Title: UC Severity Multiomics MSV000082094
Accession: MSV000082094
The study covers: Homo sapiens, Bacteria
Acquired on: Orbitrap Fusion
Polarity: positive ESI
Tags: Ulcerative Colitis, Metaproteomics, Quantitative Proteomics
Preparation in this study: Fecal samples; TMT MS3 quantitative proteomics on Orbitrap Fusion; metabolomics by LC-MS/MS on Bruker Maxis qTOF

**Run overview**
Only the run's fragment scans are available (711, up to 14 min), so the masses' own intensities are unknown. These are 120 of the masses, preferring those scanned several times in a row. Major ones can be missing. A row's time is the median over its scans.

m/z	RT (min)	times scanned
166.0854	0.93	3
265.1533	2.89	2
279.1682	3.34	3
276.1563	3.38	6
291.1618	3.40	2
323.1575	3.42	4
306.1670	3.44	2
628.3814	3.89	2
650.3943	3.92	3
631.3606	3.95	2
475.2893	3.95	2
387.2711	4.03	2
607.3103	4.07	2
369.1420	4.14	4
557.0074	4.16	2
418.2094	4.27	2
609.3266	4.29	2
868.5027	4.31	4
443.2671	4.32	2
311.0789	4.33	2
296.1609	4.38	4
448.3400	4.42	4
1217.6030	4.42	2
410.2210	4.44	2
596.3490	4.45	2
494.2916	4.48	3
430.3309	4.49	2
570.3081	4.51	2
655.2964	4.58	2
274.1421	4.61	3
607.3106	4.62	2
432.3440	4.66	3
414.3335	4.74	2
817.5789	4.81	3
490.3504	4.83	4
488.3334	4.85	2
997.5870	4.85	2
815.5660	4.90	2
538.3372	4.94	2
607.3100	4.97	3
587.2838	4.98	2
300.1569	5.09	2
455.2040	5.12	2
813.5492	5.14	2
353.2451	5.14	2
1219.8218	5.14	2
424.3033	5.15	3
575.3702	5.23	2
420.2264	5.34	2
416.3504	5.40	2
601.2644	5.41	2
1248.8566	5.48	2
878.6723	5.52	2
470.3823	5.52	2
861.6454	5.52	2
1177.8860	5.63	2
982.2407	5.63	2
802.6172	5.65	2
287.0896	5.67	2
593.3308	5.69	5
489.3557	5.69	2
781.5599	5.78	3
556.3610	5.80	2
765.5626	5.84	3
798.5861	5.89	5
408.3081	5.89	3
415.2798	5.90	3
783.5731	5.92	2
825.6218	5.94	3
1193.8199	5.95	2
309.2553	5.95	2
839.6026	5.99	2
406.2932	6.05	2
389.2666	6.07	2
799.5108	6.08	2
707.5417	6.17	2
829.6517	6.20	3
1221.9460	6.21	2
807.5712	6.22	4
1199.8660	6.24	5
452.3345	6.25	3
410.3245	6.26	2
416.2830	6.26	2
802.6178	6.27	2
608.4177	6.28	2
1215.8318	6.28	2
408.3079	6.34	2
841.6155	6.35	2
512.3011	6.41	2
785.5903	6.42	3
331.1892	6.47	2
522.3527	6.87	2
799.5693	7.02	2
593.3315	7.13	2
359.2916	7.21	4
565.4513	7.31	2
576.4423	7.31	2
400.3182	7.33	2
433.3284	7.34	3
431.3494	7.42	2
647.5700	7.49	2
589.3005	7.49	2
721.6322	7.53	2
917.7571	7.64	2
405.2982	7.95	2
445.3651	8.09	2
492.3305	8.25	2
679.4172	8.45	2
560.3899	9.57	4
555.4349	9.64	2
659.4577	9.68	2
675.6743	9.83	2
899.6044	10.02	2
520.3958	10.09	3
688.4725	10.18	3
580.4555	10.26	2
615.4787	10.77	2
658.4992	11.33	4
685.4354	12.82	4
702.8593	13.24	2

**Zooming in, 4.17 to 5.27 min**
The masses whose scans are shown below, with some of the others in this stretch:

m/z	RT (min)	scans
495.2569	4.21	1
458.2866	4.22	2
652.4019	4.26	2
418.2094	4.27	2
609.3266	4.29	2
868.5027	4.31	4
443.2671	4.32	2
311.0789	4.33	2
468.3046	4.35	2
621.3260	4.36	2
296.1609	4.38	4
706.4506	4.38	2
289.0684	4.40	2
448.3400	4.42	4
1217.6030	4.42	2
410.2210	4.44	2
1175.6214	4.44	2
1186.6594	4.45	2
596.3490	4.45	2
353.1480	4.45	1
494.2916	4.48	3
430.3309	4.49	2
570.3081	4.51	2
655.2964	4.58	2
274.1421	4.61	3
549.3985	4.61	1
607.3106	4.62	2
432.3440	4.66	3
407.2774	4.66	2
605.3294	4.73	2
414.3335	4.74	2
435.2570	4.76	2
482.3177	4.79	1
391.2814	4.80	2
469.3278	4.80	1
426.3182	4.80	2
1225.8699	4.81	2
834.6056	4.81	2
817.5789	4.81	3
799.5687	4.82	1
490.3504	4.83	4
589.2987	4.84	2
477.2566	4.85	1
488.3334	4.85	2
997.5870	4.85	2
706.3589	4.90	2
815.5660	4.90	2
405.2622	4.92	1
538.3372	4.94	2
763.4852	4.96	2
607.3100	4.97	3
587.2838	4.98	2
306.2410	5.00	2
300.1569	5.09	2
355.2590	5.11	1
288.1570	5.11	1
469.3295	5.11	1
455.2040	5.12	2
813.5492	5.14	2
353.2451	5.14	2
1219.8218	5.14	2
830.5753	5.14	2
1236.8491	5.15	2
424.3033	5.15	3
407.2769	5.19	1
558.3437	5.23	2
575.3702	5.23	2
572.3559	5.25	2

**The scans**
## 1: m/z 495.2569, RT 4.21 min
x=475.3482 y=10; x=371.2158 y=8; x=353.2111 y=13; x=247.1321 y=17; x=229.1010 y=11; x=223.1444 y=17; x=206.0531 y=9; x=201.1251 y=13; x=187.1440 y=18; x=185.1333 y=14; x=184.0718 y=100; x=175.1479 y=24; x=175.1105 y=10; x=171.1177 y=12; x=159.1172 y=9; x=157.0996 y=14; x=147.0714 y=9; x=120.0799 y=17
Fragments with one fitting formula: 157.0996 C12H13+, 120.0799 C8H10N+. No confident formula. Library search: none.

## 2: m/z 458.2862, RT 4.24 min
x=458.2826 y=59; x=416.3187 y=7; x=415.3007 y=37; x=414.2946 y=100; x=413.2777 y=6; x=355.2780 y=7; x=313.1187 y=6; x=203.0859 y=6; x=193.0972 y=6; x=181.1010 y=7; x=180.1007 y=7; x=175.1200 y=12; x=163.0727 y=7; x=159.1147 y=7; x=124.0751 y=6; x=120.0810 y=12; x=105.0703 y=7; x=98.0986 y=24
Precursor loses CO2 to 414.2946. Fragments with one fitting formula: 120.0810 C8H10N+. No confident formula. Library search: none.

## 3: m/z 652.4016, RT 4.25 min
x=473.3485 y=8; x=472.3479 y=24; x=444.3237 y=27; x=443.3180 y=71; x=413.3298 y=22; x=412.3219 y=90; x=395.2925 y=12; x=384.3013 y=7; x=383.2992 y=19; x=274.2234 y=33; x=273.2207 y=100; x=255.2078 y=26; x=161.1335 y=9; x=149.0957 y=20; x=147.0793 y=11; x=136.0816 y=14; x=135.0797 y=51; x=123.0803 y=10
Tentative composition C35H58NO10+.
Assigned peaks:
395.2925 C27H39O2+
273.2207 C19H29O+
255.2078 C19H27+
149.0957 C10H13O+
147.0793 C10H11O+
135.0797 C9H11O+
123.0803 C8H11O+

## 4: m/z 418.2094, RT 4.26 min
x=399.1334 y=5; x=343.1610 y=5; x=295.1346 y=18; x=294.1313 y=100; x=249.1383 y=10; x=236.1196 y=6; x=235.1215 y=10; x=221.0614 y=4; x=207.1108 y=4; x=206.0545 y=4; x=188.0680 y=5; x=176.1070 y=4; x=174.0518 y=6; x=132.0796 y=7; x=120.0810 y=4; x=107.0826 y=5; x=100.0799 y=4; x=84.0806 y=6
Fragments with one fitting formula: 132.0796 C9H10N+, 84.0806 C5H10N+. No confident formula. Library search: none.

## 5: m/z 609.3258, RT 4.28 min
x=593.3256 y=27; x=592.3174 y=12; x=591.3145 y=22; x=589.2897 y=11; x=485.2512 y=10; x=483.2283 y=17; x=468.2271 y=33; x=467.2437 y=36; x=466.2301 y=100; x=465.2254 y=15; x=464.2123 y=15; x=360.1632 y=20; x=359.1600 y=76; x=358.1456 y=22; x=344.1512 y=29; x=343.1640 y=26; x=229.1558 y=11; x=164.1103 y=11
Likely formula C33H44N4O7 ([M+H]+, ion C33H45N4O7+). This scan alone may not settle the call.
Assigned peaks:
591.3145 C33H43N4O6+ loss of H2O
485.2512 C28H37O7+ loss of C5H8N4
468.2271 C31H32O4+•
467.2437 C31H33NO3+•
466.2301 C26H32N3O5+ loss of C7H13NO2
465.2254 C28H33O6+ loss of C5H12N4O
358.1456 C14H22N4O7+•
344.1512 C22H20N2O2+•
343.1640 C19H23N2O4+
229.1558 C14H19N3+•

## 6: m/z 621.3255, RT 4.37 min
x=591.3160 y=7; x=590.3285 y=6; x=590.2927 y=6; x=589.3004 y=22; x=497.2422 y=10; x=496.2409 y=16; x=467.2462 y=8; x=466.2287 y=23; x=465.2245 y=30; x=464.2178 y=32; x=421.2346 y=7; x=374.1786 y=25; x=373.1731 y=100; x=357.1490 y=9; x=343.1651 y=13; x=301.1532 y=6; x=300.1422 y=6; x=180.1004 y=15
Tentative composition C34H45N4O7+.
Assigned peaks:
591.3160 C33H43N4O6+ loss of CH2O
589.3004 C33H41N4O6+ loss of CH4O
497.2422 C31H33N2O4+
496.2409 C27H34N3O6+ loss of C7H11NO
467.2462 C22H35N4O7+ loss of C12H10
466.2287 C26H32N3O5+ loss of C8H13NO2
465.2245 C28H33O6+ loss of C6H12N4O
421.2346 C27H33O4+
373.1731 C20H25N2O5+
343.1651 C19H23N2O4+
301.1532 C17H21N2O3+
300.1422 C14H22NO6+
180.1004 C10H14NO2+

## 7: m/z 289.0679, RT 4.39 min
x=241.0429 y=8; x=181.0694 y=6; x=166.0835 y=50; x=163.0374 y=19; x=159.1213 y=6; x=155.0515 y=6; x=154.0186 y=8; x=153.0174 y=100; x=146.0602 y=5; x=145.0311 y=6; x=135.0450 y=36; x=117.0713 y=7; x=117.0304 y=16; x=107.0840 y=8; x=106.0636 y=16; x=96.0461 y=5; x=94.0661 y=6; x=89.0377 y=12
Likely formula C15H12O6 ([M+H]+, ion C15H13O6+).
Candidates for C15H12O6 [M+H]+, with the chance of each:
Okanin, O=C(C=Cc1ccc(O)c(O)c1)c1ccc(O)c(O)c1O, p=28%
Eriodictyol, O=C1CC(c2ccc(O)c(O)c2)Oc2cc(O)cc(O)c21, p=18%
O=C1c2cc(O)cc(O)c2OCC1c1ccc(O)c(O)c1, p=7%
steppogenin, O=C1CC(c2ccc(O)cc2O)Oc2cc(O)cc(O)c21, p=4%
other, p=43%
Assigned peaks:
163.0374 C9H7O3+ loss of C6H6O3
153.0174 C7H5O4+ loss of C8H8O2
89.0377 C7H5+

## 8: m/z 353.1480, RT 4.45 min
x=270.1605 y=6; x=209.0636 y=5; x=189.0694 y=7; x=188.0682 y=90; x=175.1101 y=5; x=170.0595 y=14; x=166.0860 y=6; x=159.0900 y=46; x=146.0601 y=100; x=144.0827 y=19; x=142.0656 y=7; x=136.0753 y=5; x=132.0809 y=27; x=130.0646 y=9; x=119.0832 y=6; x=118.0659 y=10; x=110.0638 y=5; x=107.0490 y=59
Fragments with one fitting formula: 159.0900 C10H11N2+, 136.0753 C8H10NO+, 132.0809 C9H10N+, 130.0646 C9H8N+, 107.0490 C7H7O+. No confident formula. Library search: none.

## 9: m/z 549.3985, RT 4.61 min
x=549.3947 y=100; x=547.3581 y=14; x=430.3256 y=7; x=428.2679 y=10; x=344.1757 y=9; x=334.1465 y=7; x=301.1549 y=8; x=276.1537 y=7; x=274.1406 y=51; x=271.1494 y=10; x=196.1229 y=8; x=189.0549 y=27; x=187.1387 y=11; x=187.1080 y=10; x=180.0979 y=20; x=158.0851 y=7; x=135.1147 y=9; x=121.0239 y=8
No confident formula. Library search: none.

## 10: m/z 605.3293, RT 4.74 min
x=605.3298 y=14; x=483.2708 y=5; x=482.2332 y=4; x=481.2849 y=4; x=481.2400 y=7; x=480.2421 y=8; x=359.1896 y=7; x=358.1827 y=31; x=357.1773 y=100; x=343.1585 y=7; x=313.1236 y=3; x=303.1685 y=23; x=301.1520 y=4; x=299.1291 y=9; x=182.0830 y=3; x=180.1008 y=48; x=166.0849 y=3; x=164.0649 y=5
Likely formula C34H44N4O6 ([M+H]+, ion C34H45N4O6+). Likely class: Tetrapyrroles and derivatives. This scan alone may not settle the call.
Assigned peaks:
605.3298 C34H45N4O6+ precursor
481.2400 C26H33N4O5+ loss of C8H12O
359.1896 C15H27N4O6+
357.1773 C20H25N2O4+
343.1585 C14H23N4O6+
303.1685 C17H23N2O3+
301.1520 C17H21N2O3+
180.1008 C10H14NO2+
164.0649 C4H10N3O4+

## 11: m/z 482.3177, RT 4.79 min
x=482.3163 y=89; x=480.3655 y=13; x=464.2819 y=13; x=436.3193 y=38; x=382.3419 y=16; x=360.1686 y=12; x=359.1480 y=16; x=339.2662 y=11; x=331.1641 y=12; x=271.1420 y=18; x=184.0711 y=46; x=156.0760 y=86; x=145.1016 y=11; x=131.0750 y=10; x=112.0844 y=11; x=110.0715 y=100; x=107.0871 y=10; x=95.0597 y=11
Fragments with one fitting formula: 95.0597 C5H7N2+. No confident formula. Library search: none.

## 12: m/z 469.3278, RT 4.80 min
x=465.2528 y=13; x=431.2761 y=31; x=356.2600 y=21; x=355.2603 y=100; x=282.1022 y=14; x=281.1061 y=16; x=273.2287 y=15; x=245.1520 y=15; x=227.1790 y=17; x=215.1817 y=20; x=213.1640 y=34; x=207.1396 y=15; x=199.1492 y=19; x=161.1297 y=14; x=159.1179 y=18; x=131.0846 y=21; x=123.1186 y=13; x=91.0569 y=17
Tentative composition C30H45O4+.

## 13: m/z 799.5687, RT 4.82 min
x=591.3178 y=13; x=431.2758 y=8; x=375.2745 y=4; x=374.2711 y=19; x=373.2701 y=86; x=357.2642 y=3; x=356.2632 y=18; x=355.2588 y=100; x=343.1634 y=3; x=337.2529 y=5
Tentative composition C48H79O9+. Another ion of the same compound would help confirm this. Much of the strong signal is not assigned to this ion.

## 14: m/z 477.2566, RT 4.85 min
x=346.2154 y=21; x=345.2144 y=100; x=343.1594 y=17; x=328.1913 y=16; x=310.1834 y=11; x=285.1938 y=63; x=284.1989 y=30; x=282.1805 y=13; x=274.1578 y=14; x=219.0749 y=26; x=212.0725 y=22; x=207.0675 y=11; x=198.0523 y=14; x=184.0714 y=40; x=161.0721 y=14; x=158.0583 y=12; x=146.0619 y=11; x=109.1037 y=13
Precursor loses C5H8O4 to 345.2144. No confident formula. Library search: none.

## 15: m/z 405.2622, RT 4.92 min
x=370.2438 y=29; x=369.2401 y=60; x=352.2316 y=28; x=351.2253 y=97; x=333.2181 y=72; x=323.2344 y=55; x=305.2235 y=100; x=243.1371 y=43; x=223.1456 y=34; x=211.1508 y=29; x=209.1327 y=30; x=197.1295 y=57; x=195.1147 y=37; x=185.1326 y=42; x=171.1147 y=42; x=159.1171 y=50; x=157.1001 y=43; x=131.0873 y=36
Likely formula C24H36O5 ([M+H]+, ion C24H37O5+).

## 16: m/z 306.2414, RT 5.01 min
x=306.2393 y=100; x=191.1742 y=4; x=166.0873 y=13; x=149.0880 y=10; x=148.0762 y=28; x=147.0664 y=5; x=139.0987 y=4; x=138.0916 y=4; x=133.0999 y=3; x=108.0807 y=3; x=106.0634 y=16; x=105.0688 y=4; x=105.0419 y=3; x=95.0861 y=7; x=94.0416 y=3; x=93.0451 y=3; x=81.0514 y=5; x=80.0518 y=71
Tentative composition C19H32NO2+.

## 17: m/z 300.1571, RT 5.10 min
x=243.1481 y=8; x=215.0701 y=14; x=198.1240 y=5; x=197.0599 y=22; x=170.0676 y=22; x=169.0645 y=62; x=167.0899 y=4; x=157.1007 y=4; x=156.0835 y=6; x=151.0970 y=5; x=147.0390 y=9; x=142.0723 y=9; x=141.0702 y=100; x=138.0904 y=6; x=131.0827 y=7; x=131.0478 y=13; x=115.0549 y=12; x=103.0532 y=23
Tentative composition C18H22NO3+. This scan alone may not settle the call.

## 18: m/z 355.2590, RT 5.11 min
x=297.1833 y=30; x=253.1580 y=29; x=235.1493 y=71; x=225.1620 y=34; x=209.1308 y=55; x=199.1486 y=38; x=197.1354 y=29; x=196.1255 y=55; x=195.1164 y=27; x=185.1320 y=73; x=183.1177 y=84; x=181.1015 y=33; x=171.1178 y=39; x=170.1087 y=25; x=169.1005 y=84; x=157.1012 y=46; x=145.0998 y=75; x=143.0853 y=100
Composition C24H35O2+; not identified further. Possibly formed in the source.

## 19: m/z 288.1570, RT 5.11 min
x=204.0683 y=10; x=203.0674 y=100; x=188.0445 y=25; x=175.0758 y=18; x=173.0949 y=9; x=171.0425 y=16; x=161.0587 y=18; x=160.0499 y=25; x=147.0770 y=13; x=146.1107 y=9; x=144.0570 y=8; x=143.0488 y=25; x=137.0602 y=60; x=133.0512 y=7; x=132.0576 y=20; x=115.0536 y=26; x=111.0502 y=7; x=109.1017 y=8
Fragments with one fitting formula: 115.0536 C9H7+. No confident formula. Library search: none.

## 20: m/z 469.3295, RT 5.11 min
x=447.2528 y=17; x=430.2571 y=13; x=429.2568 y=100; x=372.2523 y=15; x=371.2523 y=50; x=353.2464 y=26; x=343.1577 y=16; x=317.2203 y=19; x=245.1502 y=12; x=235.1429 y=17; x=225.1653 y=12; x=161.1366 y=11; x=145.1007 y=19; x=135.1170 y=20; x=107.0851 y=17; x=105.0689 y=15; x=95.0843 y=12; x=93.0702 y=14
Tentative composition C30H45O4+. Much of the strong signal is not assigned to this ion.

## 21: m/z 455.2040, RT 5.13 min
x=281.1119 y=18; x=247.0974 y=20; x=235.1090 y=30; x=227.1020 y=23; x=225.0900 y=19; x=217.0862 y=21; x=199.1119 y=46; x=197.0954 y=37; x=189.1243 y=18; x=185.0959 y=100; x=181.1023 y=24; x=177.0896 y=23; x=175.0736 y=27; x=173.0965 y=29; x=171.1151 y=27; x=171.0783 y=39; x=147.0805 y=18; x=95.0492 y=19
Composition C26H31O7+; not identified further. This scan alone may not settle the call.
Assigned peaks:
225.0900 C15H13O2+
199.1119 C14H15O+
197.0954 C14H13O+
185.0959 C13H13O+
177.0896 C11H13O2+
175.0736 C11H11O2+
171.1151 C13H15+
147.0805 C10H11O+
95.0492 C6H7O+

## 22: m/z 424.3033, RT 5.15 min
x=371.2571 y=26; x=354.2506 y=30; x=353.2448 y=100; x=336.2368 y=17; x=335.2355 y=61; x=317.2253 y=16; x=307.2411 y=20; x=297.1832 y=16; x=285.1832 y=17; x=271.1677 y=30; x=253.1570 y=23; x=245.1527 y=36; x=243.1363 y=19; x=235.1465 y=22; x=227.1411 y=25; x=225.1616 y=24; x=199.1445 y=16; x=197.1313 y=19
[M+NH4]+ of C24H38O5; best candidate, uncertain: 7-Ketodeoxycholic acid, CC(CCC(=O)O)C1CCC2C3C(=O)CC4CC(O)CCC4(C)C3CC(O)C12C. Likely class: Steroids and steroid derivatives.
Candidates for C24H38O5 [M+NH4]+, with the chance of each:
7-Ketodeoxycholic acid, CC(CCC(=O)O)C1CCC2C3C(=O)CC4CC(O)CCC4(C)C3CC(O)C12C, p=65%
other, p=35%
Assigned peaks:
371.2571 C24H35O3+ loss of 2 H2O + NH3
353.2448 C24H33O2+
335.2355 C24H31O+
307.2411 C23H31+
227.1411 C16H19O+
225.1616 C17H21+
197.1313 C15H17+

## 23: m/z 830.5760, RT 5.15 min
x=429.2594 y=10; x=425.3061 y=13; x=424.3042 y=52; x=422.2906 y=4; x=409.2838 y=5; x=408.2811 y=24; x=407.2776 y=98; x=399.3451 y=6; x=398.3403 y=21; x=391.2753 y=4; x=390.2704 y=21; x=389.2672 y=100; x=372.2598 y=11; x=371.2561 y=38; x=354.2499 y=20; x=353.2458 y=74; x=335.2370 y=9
Elutes with scan 22, and the two masses fit one molecule, C24H38O5, as [M+NH4]+ there and [2M+NH4]+ here. That would make the ion C48H80NO10+.
Assigned peaks:
429.2594 C26H37O5+
424.3042 C24H42NO5+
407.2776 C24H39O5+
398.3403 C27H44NO+
389.2672 C24H37O4+
371.2561 C24H35O3+
353.2458 C24H33O2+
335.2370 C24H31O+

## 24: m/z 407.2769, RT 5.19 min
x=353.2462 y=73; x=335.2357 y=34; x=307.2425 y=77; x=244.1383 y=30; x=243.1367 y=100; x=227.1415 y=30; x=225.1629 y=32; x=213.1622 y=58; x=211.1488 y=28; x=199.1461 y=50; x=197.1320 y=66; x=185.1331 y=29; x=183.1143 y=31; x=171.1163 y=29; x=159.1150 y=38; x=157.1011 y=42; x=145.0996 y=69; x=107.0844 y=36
Appears at about the same time as scan 22, and the two masses fit one molecule, C24H38O5, as [M+NH4]+ there and [M+H]+ here. Without that clue: [M+H]+ of C24H38O5; best candidate, uncertain: 3-alpha-7-beta-12-keto, CC(CCC(=O)O)C1CCC2C3C(O)CC4CC(O)CCC4(C)C3CC(=O)C12C.

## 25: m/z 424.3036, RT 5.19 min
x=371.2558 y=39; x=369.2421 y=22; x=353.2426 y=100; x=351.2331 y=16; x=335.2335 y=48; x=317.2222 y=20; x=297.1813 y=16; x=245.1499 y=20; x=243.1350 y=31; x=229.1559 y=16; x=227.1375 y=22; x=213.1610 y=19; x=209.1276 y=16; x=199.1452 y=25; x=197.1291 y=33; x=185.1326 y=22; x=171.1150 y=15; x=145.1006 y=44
Composition C24H42NO5+; not identified further. Much of the strong signal is not assigned to this ion.

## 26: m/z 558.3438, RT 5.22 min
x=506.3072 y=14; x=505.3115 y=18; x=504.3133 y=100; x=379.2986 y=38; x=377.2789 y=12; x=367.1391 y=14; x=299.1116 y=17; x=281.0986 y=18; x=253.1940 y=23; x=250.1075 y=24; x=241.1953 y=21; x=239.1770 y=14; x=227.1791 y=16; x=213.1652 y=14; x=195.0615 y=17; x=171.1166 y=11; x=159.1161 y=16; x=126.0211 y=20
Likely formula C29H51NO7S ([M+H]+, ion C29H52NO7S+). Likely class: Steroids and steroid derivatives.
Candidates for C29H51NO7S [M+H]+, with the chance of each:
CC(CCCC(C)C1CCC2C3C(O)CC4CC(O)CCC4(C)C3CC(O)C12C)C(=O)NCCS(=O)(=O)O, p=36%
CC(CCCC(C)C1CCC2C3C(O)CC4CC(O)CC(O)C4(C)C3CCC12C)C(=O)NCCS(=O)(=O)O, p=7%
CC(C)C(CS(=O)(=O)O)NC(=O)CCC(C)C1CCC2C3C(O)CC4CC(O)CCC4(C)C3CC(O)C12C, p=6%
other, p=51%
Assigned peaks:
504.3133 C29H46NO4S+ loss of 3 H2O
299.1116 C14H19O7+
281.0986 C18H17OS+
253.1940 C19H25+
250.1075 C13H16NO4+
241.1953 C18H25+
239.1770 C18H23+
227.1791 C17H23+
213.1652 C13H25S+
171.1166 C13H15+
159.1161 C12H15+
126.0211 C2H8NO3S+

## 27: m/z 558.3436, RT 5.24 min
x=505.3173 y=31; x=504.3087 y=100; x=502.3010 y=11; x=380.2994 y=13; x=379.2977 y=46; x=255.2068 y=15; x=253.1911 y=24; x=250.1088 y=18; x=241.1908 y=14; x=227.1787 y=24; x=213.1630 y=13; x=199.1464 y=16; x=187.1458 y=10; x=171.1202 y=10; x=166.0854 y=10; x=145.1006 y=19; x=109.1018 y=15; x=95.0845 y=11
Tentatively CC(CCCC(C)C1CCC2C3C(O)CC4CC(O)CCC4(C)C3CC(O)C12C)C(=O)NCCS(=O)(=O)O or a related isomer (C29H51NO7S, [M+H]+). Likely class: Steroids and steroid derivatives.
Candidates for C29H51NO7S [M+H]+, with the chance of each:
CC(CCCC(C)C1CCC2C3C(O)CC4CC(O)CCC4(C)C3CC(O)C12C)C(=O)NCCS(=O)(=O)O, p=44%
other, p=56%
Assigned peaks:
505.3173 C26H49O7S+ loss of C3H3N
379.2977 C27H39O+
250.1088 C10H20NO4S+
227.1787 C17H23+
213.1630 C16H21+
199.1464 C15H19+
171.1202 C10H19S+
166.0854 C9H12NO2+
145.1006 C11H13+
95.0845 C7H11+

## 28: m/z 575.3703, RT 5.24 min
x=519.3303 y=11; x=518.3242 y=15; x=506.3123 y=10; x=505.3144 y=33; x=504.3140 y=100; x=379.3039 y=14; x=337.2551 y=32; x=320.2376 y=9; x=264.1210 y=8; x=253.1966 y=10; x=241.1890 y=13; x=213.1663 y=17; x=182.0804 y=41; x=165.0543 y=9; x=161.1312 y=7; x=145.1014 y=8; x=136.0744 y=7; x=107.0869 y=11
Appears at about the same time as scan 27, and the two masses fit one molecule, C29H51NO7S, as [M+H]+ there and [M+NH4]+ here. Tentatively CC(CCCC(C)C1CCC2C3C(O)CC4CC(O)CCC4(C)C3CC(O)C12C)C(=O)NCCS(=O)(=O)O or a related isomer (C29H51NO7S, [M+NH4]+). Likely class: Steroids and steroid derivatives.
Candidates for C29H51NO7S [M+NH4]+, with the chance of each:
CC(CCCC(C)C1CCC2C3C(O)CC4CC(O)CCC4(C)C3CC(O)C12C)C(=O)NCCS(=O)(=O)O, p=25%
COC1CC2CCC(C(O)CC3CC(O)CCC32C)C2CCC(C(C)CCC(=O)NCCS(=O)(=O)O)C12C, p=11%
CC(CCCC(C)C1CCC2C3C(O)CC4CC(O)CC(O)C4(C)C3CCC12C)C(=O)NCCS(=O)(=O)O, p=5%
CC(C)C(CS(=O)(=O)O)NC(=O)CCC(C)C1CCC2C3C(O)CC4CC(O)CCC4(C)C3CC(O)C12C, p=5%
other, p=54%
Assigned peaks:
519.3303 C27H51O7S+ loss of C2H4N2
506.3123 C25H48NO7S+ loss of C4H7N
504.3140 C29H46NO4S+
379.3039 C20H43O6+ loss of C9H12N2OS
320.2376 C20H34NS+
264.1210 C14H18NO4+
253.1966 C16H29S+
241.1890 C13H25N2O2+
213.1663 C13H25S+
182.0804 C9H12NO3+
165.0543 C9H9O3+
161.1312 C12H17+
136.0744 C8H10NO+

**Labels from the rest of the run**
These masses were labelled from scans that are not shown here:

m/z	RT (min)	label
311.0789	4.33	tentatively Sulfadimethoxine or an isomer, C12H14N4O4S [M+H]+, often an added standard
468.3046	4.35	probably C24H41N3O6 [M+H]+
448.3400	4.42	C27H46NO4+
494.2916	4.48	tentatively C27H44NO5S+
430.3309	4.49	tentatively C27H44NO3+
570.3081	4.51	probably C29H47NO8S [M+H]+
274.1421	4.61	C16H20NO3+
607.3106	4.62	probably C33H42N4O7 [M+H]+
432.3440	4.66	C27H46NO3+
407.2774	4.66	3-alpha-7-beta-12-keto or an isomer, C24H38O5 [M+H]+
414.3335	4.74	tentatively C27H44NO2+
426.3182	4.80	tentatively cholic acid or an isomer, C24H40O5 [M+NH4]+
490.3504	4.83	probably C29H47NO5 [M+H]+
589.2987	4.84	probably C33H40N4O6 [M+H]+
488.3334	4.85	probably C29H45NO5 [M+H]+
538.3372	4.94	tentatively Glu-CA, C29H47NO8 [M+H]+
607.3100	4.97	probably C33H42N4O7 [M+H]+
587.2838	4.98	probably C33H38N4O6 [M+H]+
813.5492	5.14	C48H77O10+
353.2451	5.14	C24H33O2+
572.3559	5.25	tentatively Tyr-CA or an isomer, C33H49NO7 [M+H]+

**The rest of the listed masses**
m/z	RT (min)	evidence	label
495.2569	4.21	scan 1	no label
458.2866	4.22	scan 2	no label
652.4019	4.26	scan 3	tentatively C35H58NO10+
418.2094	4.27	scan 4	no label
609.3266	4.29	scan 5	probably C33H44N4O7 [M+H]+
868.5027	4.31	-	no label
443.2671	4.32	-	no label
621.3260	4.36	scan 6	tentatively C34H45N4O7+
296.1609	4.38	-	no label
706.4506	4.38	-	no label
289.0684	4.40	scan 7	probably C15H12O6 [M+H]+
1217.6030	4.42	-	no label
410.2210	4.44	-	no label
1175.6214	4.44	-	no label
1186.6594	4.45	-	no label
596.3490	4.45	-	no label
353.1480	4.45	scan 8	no label
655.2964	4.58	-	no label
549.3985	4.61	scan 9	no label
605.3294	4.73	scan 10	probably C34H44N4O6 [M+H]+
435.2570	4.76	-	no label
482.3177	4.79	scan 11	no label
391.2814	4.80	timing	probably [M+H-H2O]+ of the molecule that gives 426.3182 (tentatively cholic acid or an isomer)
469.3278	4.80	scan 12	tentatively C30H45O4+
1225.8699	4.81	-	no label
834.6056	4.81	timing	probably [2M+NH4]+ of the molecule that gives 426.3182 (tentatively cholic acid or an isomer)
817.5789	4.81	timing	probably [2M+H]+ of the molecule that gives 426.3182 (tentatively cholic acid or an isomer)
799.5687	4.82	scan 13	tentatively C48H79O9+ (the spectrum may be mixed)
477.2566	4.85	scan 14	no label
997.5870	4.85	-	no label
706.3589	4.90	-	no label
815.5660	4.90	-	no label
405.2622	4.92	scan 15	probably C24H36O5 [M+H]+
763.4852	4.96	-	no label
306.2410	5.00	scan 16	tentatively C19H32NO2+
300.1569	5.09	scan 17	tentatively C18H22NO3+
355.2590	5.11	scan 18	probably C24H35O2+
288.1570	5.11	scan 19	no label
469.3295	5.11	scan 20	tentatively C30H45O4+ (the spectrum may be mixed)
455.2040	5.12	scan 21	probably C26H31O7+
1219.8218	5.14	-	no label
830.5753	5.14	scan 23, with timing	probably [2M+NH4]+ of the molecule that gives 407.2769 (tentatively 3-alpha-7-beta-12-keto)
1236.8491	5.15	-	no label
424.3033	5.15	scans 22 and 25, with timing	tentatively 7-Ketodeoxycholic acid, C24H38O5 [M+NH4]+, though it may just be [M+NH4]+ of the molecule that gives 407.2769 (tentatively 3-alpha-7-beta-12-keto)
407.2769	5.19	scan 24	tentatively 3-alpha-7-beta-12-keto, C24H38O5 [M+H]+
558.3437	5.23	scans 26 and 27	tentatively CC(CCCC(C)C1CCC2C3C(O)CC4CC(O)CCC4(C)C3CC(O)C12C)C(=O)NCCS(=O)(=O)O or an isomer, C29H51NO7S [M+H]+
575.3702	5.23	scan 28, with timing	probably [M+NH4]+ of the molecule that gives 558.3437 (C29H51NO7S)

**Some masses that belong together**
- At 4.80 min, 4 masses probably come from one molecule, tentatively cholic acid or an isomer (C24H40O5): 426.3182 [M+NH4]+, 391.2814 [M+H-H2O]+, 817.5789 [2M+H]+ and 834.6056 [2M+NH4]+.
- At 5.19 min, 2 masses probably come from one molecule, tentatively 3-alpha-7-beta-12-keto (C24H38O5): 407.2769 [M+H]+ and 830.5753 [2M+NH4]+.
- At 5.23 min, 2 masses probably come from one molecule, tentatively CC(CCCC(C)C1CCC2C3C(O)CC4CC(O)CCC4(C)C3CC(O)C12C)C(=O)NCCS(=O)(=O)O or an isomer (C29H51NO7S): 558.3437 [M+H]+ and 575.3702 [M+NH4]+.